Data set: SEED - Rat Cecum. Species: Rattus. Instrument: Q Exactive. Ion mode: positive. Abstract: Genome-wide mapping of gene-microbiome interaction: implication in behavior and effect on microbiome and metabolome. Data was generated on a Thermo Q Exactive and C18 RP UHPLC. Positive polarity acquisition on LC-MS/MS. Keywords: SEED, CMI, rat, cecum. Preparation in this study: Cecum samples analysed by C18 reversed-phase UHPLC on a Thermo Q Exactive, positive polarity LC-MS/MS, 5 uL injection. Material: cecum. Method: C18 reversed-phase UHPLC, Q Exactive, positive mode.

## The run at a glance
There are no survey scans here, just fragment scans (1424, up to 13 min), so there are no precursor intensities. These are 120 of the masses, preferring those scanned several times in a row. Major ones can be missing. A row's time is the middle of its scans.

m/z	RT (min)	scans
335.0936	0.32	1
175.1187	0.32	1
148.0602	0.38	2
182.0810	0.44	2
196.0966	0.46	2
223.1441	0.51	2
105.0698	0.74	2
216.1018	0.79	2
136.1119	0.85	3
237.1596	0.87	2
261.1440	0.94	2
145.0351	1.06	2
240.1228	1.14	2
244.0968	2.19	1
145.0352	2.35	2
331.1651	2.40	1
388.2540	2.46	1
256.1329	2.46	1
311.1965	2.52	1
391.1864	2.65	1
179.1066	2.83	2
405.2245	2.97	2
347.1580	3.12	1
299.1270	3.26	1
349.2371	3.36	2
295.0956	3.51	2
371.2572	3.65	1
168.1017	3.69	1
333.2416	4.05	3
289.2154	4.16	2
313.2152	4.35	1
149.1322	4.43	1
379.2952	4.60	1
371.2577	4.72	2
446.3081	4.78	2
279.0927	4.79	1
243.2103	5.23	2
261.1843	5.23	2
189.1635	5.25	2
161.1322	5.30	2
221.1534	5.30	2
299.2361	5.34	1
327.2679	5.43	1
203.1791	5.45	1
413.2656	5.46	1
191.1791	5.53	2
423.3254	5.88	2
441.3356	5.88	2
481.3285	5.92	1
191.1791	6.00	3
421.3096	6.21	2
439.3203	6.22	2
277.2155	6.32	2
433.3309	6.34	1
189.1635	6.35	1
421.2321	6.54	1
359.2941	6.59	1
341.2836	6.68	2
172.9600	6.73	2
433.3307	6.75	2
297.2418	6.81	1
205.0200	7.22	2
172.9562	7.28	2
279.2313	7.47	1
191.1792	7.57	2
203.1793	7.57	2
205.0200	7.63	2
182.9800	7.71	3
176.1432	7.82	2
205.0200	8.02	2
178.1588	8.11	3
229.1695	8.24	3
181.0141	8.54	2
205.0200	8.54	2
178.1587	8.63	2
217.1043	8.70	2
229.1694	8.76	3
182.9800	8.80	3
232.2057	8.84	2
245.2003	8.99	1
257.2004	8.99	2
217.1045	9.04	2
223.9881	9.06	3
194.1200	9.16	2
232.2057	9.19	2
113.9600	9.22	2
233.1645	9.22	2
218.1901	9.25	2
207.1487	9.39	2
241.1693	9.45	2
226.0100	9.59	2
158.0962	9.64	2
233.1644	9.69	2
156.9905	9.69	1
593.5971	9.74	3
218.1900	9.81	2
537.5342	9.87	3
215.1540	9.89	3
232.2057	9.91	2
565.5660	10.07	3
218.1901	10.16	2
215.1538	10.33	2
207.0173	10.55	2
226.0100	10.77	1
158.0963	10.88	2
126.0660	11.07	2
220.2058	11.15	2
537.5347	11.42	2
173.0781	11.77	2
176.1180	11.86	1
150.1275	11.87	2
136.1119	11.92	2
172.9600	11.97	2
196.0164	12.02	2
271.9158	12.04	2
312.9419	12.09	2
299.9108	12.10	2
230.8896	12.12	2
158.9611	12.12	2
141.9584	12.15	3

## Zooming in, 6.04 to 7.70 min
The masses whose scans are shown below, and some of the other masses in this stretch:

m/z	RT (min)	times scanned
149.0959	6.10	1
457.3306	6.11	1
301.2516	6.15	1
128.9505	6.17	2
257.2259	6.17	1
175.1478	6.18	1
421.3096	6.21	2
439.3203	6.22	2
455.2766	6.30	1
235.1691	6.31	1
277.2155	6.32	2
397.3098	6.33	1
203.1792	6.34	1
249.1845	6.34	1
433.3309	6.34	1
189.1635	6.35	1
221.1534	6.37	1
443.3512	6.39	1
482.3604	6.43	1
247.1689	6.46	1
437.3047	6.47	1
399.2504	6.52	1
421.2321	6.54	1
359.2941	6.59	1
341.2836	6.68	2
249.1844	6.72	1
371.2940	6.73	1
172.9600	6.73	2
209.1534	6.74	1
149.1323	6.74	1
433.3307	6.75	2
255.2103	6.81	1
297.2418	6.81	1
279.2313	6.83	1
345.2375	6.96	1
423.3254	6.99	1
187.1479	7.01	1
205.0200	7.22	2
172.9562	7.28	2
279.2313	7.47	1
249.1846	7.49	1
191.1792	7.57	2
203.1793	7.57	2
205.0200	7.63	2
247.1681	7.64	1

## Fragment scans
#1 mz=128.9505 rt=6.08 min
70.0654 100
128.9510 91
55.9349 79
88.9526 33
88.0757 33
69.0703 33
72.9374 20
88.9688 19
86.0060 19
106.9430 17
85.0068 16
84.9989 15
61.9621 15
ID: Likely iron adduct ion: FeC2H3NO2+. This scan alone may not settle the call.

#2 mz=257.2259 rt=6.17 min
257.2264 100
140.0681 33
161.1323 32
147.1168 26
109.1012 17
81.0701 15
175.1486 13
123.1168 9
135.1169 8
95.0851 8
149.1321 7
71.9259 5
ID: Composition C19H29+; not identified further.
Peak formulas, by exact mass:
81.0701 C6H9+
95.0851 C7H11+
109.1012 C8H13+
123.1168 C9H15+
135.1169 C10H15+
147.1168 C11H15+
149.1321 C11H17+
161.1323 C12H17+
175.1486 C13H19+
257.2264 precursor

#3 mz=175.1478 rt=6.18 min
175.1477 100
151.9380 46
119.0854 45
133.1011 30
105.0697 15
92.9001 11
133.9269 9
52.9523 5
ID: Composition C13H19+; not identified further.
Peak formulas, by exact mass:
105.0697 C8H9+
119.0854 C9H11+
133.1011 C10H13+
175.1477 precursor

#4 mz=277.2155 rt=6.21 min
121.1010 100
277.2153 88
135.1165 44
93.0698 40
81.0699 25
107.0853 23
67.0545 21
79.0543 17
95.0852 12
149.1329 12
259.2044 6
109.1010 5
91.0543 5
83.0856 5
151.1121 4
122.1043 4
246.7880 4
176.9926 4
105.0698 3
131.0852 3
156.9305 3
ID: Composition C18H29O2+; not identified further. Likely class: Fatty Acyls.
Peak formulas, by exact mass:
67.0545 C5H7+
79.0543 C6H7+
81.0699 C6H9+
83.0856 C6H11+
91.0543 C7H7+
93.0698 C7H9+
95.0852 C7H11+
107.0853 C8H11+
109.1010 C8H13+
121.1010 C9H13+
135.1165 C10H15+
149.1329 C11H17+
259.2044 C18H27O+
277.2153 precursor

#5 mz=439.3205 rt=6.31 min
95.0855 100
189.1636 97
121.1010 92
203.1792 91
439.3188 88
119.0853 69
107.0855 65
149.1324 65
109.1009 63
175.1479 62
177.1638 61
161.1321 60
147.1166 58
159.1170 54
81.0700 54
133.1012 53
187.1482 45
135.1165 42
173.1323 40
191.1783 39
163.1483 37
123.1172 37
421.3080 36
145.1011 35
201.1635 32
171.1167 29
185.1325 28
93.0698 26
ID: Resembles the [M+H]+ spectrum of 3-Hydroxy-11-ursen-28,13-olide (CC1CCC23CCC4(C)C5(C)CCC6C(C)(C)C(O)CCC6(C)C5C=CC4(OC2=O)C3C1C, m/z 455.3520); the precursor differs by -CH4. Likely C29H42O3, observed as [M+H]+. The formula is firmer than the structure.
Peak formulas, by exact mass:
81.0700 C6H9+
93.0698 C7H9+
95.0855 C7H11+
107.0855 C8H11+
109.1009 C8H13+
119.0853 C9H11+
121.1010 C9H13+
123.1172 C9H15+
133.1012 C10H13+
135.1165 C10H15+
145.1011 C11H13+
147.1166 C11H15+
149.1324 C11H17+
159.1170 C12H15+
161.1321 C12H17+
163.1483 C12H19+
171.1167 C13H15+
173.1323 C13H17+
175.1479 C13H19+
177.1638 C13H21+
185.1325 C14H17+
187.1482 C14H19+
189.1636 C14H21+
191.1783 C14H23+
201.1635 C15H21+
203.1792 C15H23+
439.3188 precursor

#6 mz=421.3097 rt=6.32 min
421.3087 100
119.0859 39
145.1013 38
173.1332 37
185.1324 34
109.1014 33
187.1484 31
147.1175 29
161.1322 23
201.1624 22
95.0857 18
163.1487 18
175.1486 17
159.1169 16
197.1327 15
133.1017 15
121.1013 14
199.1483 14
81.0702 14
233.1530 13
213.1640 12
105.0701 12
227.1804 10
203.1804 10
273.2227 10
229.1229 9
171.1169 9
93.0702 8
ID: Appears at about the same time as scan 5, and together they fit one molecule, C29H42O3, as [M+H]+ there and [M+H-H2O]+ here. So this ion is probably C29H41O2+.
Peak formulas, by exact mass:
81.0702 C6H9+
93.0702 C7H9+
95.0857 C7H11+
105.0701 C8H9+
109.1014 C8H13+
119.0859 C9H11+
121.1013 C9H13+
133.1017 C10H13+
145.1013 C11H13+
147.1175 C11H15+
159.1169 C12H15+
161.1322 C12H17+
163.1487 C12H19+
171.1169 C13H15+
173.1332 C13H17+
175.1486 C13H19+
185.1324 C14H17+
187.1484 C14H19+
197.1327 C15H17+
199.1483 C15H19+
213.1640 C16H21+
229.1229 C15H17O2+
233.1530 C15H21O2+
421.3087 precursor

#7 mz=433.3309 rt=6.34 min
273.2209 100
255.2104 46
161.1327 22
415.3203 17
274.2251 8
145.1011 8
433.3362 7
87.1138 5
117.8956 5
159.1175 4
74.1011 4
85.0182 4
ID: Composition C27H45O4+; not identified further.
Peak formulas, by exact mass:
145.1011 C11H13+
159.1175 C12H15+
161.1327 C12H17+
255.2104 C19H27+
273.2209 C19H29O+
415.3203 C27H43O3+

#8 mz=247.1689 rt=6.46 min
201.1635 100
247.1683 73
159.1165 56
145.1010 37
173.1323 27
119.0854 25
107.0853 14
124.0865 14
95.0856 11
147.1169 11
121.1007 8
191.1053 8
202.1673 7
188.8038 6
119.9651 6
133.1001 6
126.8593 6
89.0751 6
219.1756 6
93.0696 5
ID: Composition C16H23O2+; not identified further.
Peak formulas, by exact mass:
93.0696 C7H9+
95.0856 C7H11+
107.0853 C8H11+
119.0854 C9H11+
121.1007 C9H13+
133.1001 C10H13+
145.1010 C11H13+
147.1169 C11H15+
159.1165 C12H15+
173.1323 C13H17+
201.1635 C15H21+
247.1683 precursor
Chance of each structure for C16H22O2 [M+H]+:
C=C1CCCC2(C)CC3OC(=O)C4(CC4)C3CC12 0.19
CC1=C2C3OC(=O)C(C)(C)C3CCC2(C)C=CC1 0.03
not listed 0.78

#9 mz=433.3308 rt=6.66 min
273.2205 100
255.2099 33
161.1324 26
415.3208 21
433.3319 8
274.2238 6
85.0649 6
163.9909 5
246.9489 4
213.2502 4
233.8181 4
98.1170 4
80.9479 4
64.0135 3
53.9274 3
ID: Composition C27H45O4+; not identified further.
Peak formulas, by exact mass:
85.0649 C5H9O+
161.1324 C12H17+
255.2099 C19H27+
273.2205 C19H29O+
415.3208 C27H43O3+
433.3319 precursor

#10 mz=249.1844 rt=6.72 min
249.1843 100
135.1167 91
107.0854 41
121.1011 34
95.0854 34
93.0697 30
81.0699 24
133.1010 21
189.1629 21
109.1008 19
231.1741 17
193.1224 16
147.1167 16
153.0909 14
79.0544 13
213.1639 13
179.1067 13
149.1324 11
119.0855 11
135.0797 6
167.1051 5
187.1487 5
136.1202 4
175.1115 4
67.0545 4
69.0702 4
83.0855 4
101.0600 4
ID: Composition C16H25O2+; not identified further.
Peak formulas, by exact mass:
67.0545 C5H7+
69.0702 C5H9+
79.0544 C6H7+
81.0699 C6H9+
83.0855 C6H11+
93.0697 C7H9+
95.0854 C7H11+
107.0854 C8H11+
109.1008 C8H13+
119.0855 C9H11+
121.1011 C9H13+
133.1010 C10H13+
135.0797 C9H11O+
135.1167 C10H15+
147.1167 C11H15+
149.1324 C11H17+
153.0909 C9H13O2+
175.1115 C12H15O+
179.1067 C11H15O2+
187.1487 C14H19+
189.1629 C14H21+
193.1224 C12H17O2+
213.1639 C16H21+
231.1741 C16H23O+
249.1843 precursor

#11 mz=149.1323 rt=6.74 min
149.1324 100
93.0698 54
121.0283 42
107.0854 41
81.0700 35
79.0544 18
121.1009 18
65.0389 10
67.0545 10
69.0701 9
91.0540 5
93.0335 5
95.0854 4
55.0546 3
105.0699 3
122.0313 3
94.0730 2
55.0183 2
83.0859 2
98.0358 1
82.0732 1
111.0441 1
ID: Composition C11H17+; not identified further.
Peak formulas, by exact mass:
55.0546 C4H7+
65.0389 C5H5+
67.0545 C5H7+
69.0701 C5H9+
79.0544 C6H7+
81.0700 C6H9+
91.0540 C7H7+
93.0698 C7H9+
95.0854 C7H11+
105.0699 C8H9+
107.0854 C8H11+
121.1009 C9H13+
149.1324 precursor

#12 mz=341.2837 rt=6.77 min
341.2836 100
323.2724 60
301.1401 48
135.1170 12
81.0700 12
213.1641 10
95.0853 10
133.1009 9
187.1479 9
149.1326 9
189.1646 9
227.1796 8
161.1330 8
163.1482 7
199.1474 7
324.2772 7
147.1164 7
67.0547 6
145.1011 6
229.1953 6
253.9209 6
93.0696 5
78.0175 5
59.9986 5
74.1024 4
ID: Composition C24H37O+; not identified further.
Peak formulas, by exact mass:
67.0547 C5H7+
81.0700 C6H9+
93.0696 C7H9+
95.0853 C7H11+
133.1009 C10H13+
135.1170 C10H15+
145.1011 C11H13+
147.1164 C11H15+
149.1326 C11H17+
161.1330 C12H17+
163.1482 C12H19+
187.1479 C14H19+
189.1646 C14H21+
199.1474 C15H19+
213.1641 C16H21+
227.1796 C17H23+
229.1953 C17H25+
323.2724 C24H35+
341.2836 precursor
Chance of each structure:
C#CCC(C)C1CCC2C3CC=C4CC(O)CCC4(C)C3CCC12C as [M+H]+ 0.06
CC(CCCO)C1CCC2C3C(=O)CC4CC(O)CCC4(C)C3CCC12C as [M+H-2H2O]+ 0.06
Lithocholic acid, CC(CCC(=O)O)C1CCC2C3CCC4CC(O)CCC4(C)C3CCC12C as [M+H-2H2O]+ 0.05
not listed 0.83

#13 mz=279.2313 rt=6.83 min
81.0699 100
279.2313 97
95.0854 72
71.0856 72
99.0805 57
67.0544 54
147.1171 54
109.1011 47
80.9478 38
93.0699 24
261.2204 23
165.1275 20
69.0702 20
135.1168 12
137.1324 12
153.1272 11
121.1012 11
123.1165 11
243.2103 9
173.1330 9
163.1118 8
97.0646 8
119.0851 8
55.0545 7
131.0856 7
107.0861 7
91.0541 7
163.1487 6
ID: Composition C18H31O2+; not identified further. Likely class: Fatty Acyls.
Peak formulas, by exact mass:
55.0545 C4H7+
67.0544 C5H7+
69.0702 C5H9+
71.0856 C5H11+
81.0699 C6H9+
91.0541 C7H7+
93.0699 C7H9+
95.0854 C7H11+
97.0646 C6H9O+
99.0805 C6H11O+
107.0861 C8H11+
109.1011 C8H13+
119.0851 C9H11+
121.1012 C9H13+
123.1165 C9H15+
131.0856 C10H11+
135.1168 C10H15+
137.1324 C10H17+
147.1171 C11H15+
153.1272 C10H17O+
163.1118 C11H15O+
163.1487 C12H19+
165.1275 C11H17O+
243.2103 C18H27+
261.2204 C18H29O+
279.2313 precursor

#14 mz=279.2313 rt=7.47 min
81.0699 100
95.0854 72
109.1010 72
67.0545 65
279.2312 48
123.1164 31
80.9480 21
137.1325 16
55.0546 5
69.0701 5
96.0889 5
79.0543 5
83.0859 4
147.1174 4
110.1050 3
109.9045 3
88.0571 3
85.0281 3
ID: Composition C18H31O2+; not identified further. Likely class: Fatty Acyls.
Peak formulas, by exact mass:
55.0546 C4H7+
67.0545 C5H7+
69.0701 C5H9+
79.0543 C6H7+
81.0699 C6H9+
95.0854 C7H11+
109.1010 C8H13+
123.1164 C9H15+
137.1325 C10H17+
279.2312 precursor

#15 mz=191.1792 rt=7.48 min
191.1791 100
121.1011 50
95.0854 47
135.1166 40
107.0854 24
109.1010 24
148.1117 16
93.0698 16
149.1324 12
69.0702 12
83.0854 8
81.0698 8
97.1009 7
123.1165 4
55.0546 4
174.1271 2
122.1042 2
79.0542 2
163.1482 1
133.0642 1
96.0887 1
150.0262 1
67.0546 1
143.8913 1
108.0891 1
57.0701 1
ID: Composition C14H23+; not identified further.
Peak formulas, by exact mass:
55.0546 C4H7+
69.0702 C5H9+
81.0698 C6H9+
83.0854 C6H11+
93.0698 C7H9+
95.0854 C7H11+
97.1009 C7H13+
107.0854 C8H11+
109.1010 C8H13+
121.1011 C9H13+
123.1165 C9H15+
135.1166 C10H15+
149.1324 C11H17+
191.1791 precursor

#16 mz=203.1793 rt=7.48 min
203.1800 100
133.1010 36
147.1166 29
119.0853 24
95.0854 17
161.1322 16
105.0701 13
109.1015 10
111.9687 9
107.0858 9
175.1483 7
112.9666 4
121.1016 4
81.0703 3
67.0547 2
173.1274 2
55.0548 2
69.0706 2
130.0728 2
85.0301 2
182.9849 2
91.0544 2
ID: Composition C15H23+; not identified further.
Peak formulas, by exact mass:
55.0548 C4H7+
67.0547 C5H7+
69.0706 C5H9+
81.0703 C6H9+
91.0544 C7H7+
95.0854 C7H11+
105.0701 C8H9+
107.0858 C8H11+
109.1015 C8H13+
119.0853 C9H11+
121.1016 C9H13+
133.1010 C10H13+
147.1166 C11H15+
161.1322 C12H17+
175.1483 C13H19+
203.1800 precursor

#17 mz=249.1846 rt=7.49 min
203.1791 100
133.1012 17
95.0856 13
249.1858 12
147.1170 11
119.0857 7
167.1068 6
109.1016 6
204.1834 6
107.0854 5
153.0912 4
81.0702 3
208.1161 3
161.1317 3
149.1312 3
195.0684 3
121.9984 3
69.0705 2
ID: C16H25O2+; most likely C16H24O2 as [M+H]+. No structure assigned.
Peak formulas, by exact mass:
95.0856 C7H11+
107.0854 C8H11+
109.1016 C8H13+
119.0857 C9H11+
133.1012 C10H13+
147.1170 C11H15+
167.1068 C10H15O2+
203.1791 C15H23+
249.1858 precursor
Chance of each structure for C16H24O2 [M+H]+:
CC1(C)CCCC2(C)C3CCOC(=O)C3=CCC12 0.06
CC1=CCC2C(C)(C)CCCC23C(=O)OCCC13 0.04
CC(C)C1CCC2(C)C(C)CC=C3C(=O)OC1C32 0.03
not listed 0.87

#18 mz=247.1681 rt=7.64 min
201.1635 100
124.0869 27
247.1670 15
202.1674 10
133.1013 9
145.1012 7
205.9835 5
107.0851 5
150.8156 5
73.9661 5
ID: C16H23O2+; most likely C16H22O2 as [M+H]+. No structure assigned.
Peak formulas, by exact mass:
107.0851 C8H11+
133.1013 C10H13+
145.1012 C11H13+
201.1635 C15H21+
247.1670 precursor
Chance of each structure for C16H22O2 [M+H]+:
2-[4-[(1R,2R)-2-methylcyclohexyl]phenyl]propanoic acid, CC(C(=O)O)c1ccc(C2CCCCC2C)cc1 0.12
not listed 0.88

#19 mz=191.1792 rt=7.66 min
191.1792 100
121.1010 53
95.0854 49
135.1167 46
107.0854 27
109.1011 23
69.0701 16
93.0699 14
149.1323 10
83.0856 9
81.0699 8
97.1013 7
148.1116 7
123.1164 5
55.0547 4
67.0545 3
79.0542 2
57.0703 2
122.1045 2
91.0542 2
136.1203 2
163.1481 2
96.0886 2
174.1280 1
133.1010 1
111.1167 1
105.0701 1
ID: Composition C14H23+; not identified further.
Peak formulas, by exact mass:
55.0547 C4H7+
57.0703 C4H9+
67.0545 C5H7+
69.0701 C5H9+
79.0542 C6H7+
81.0699 C6H9+
83.0856 C6H11+
93.0699 C7H9+
95.0854 C7H11+
97.1013 C7H13+
107.0854 C8H11+
109.1011 C8H13+
121.1010 C9H13+
123.1164 C9H15+
135.1167 C10H15+
149.1323 C11H17+
191.1792 precursor

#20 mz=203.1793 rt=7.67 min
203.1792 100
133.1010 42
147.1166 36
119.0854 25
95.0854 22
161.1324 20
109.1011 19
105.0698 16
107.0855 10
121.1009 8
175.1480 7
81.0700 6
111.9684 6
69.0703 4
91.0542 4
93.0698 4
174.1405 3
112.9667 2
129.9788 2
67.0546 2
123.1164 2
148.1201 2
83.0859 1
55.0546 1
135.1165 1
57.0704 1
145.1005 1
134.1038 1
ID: Composition C15H23+; not identified further.
Peak formulas, by exact mass:
67.0546 C5H7+
69.0703 C5H9+
81.0700 C6H9+
91.0542 C7H7+
93.0698 C7H9+
95.0854 C7H11+
105.0698 C8H9+
107.0855 C8H11+
109.1011 C8H13+
119.0854 C9H11+
121.1009 C9H13+
133.1010 C10H13+
147.1166 C11H15+
161.1324 C12H17+
175.1480 C13H19+
203.1792 precursor

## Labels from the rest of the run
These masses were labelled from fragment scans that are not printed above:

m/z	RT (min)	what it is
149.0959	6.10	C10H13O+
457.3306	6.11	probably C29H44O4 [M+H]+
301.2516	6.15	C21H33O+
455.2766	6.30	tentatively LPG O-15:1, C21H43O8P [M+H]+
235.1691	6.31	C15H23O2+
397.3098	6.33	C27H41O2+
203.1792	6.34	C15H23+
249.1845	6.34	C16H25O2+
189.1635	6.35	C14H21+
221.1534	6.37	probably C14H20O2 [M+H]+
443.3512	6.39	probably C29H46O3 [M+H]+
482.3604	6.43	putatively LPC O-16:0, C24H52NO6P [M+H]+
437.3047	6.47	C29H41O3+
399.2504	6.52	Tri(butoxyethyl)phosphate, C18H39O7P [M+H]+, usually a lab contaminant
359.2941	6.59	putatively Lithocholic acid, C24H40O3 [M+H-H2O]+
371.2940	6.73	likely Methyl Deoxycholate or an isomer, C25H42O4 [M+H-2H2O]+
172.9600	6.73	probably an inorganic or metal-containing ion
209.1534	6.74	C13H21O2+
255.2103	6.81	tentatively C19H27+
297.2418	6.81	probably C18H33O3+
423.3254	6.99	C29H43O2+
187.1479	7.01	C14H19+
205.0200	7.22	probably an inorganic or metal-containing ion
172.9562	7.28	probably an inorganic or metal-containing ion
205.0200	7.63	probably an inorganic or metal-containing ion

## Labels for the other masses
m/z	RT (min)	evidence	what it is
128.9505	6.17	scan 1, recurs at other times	probably an iron adduct ion (perhaps background, or a peak's tail)
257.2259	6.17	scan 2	C19H29+
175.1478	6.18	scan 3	C13H19+
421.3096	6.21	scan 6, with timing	probably [M+H-H2O]+ of the molecule that gives 439.3203 (C29H42O3)
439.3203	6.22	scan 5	probably C29H42O3 [M+H]+
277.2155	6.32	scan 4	C18H29O2+
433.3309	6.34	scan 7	C27H45O4+
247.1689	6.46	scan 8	C16H23O2+
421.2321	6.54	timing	probably [M+Na]+ of the molecule that gives 399.2504 (Tri(butoxyethyl)phosphate), usually a lab contaminant
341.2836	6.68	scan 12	C24H37O+
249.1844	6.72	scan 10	C16H25O2+
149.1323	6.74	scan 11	C11H17+
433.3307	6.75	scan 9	C27H45O4+
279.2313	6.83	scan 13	C18H31O2+
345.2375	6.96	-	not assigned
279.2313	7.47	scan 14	C18H31O2+
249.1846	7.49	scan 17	probably C16H24O2 [M+H]+
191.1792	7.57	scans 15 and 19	C14H23+
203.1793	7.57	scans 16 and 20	C15H23+
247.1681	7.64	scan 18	probably C16H22O2 [M+H]+

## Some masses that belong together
- At 6.22 min, 2 masses probably come from one molecule, C29H42O3: 439.3203 [M+H]+ and 421.3096 [M+H-H2O]+.
- At 6.52 min, 2 masses probably come from one molecule, Tri(butoxyethyl)phosphate (C18H39O7P), usually a lab contaminant: 399.2504 [M+H]+ and 421.2321 [M+Na]+.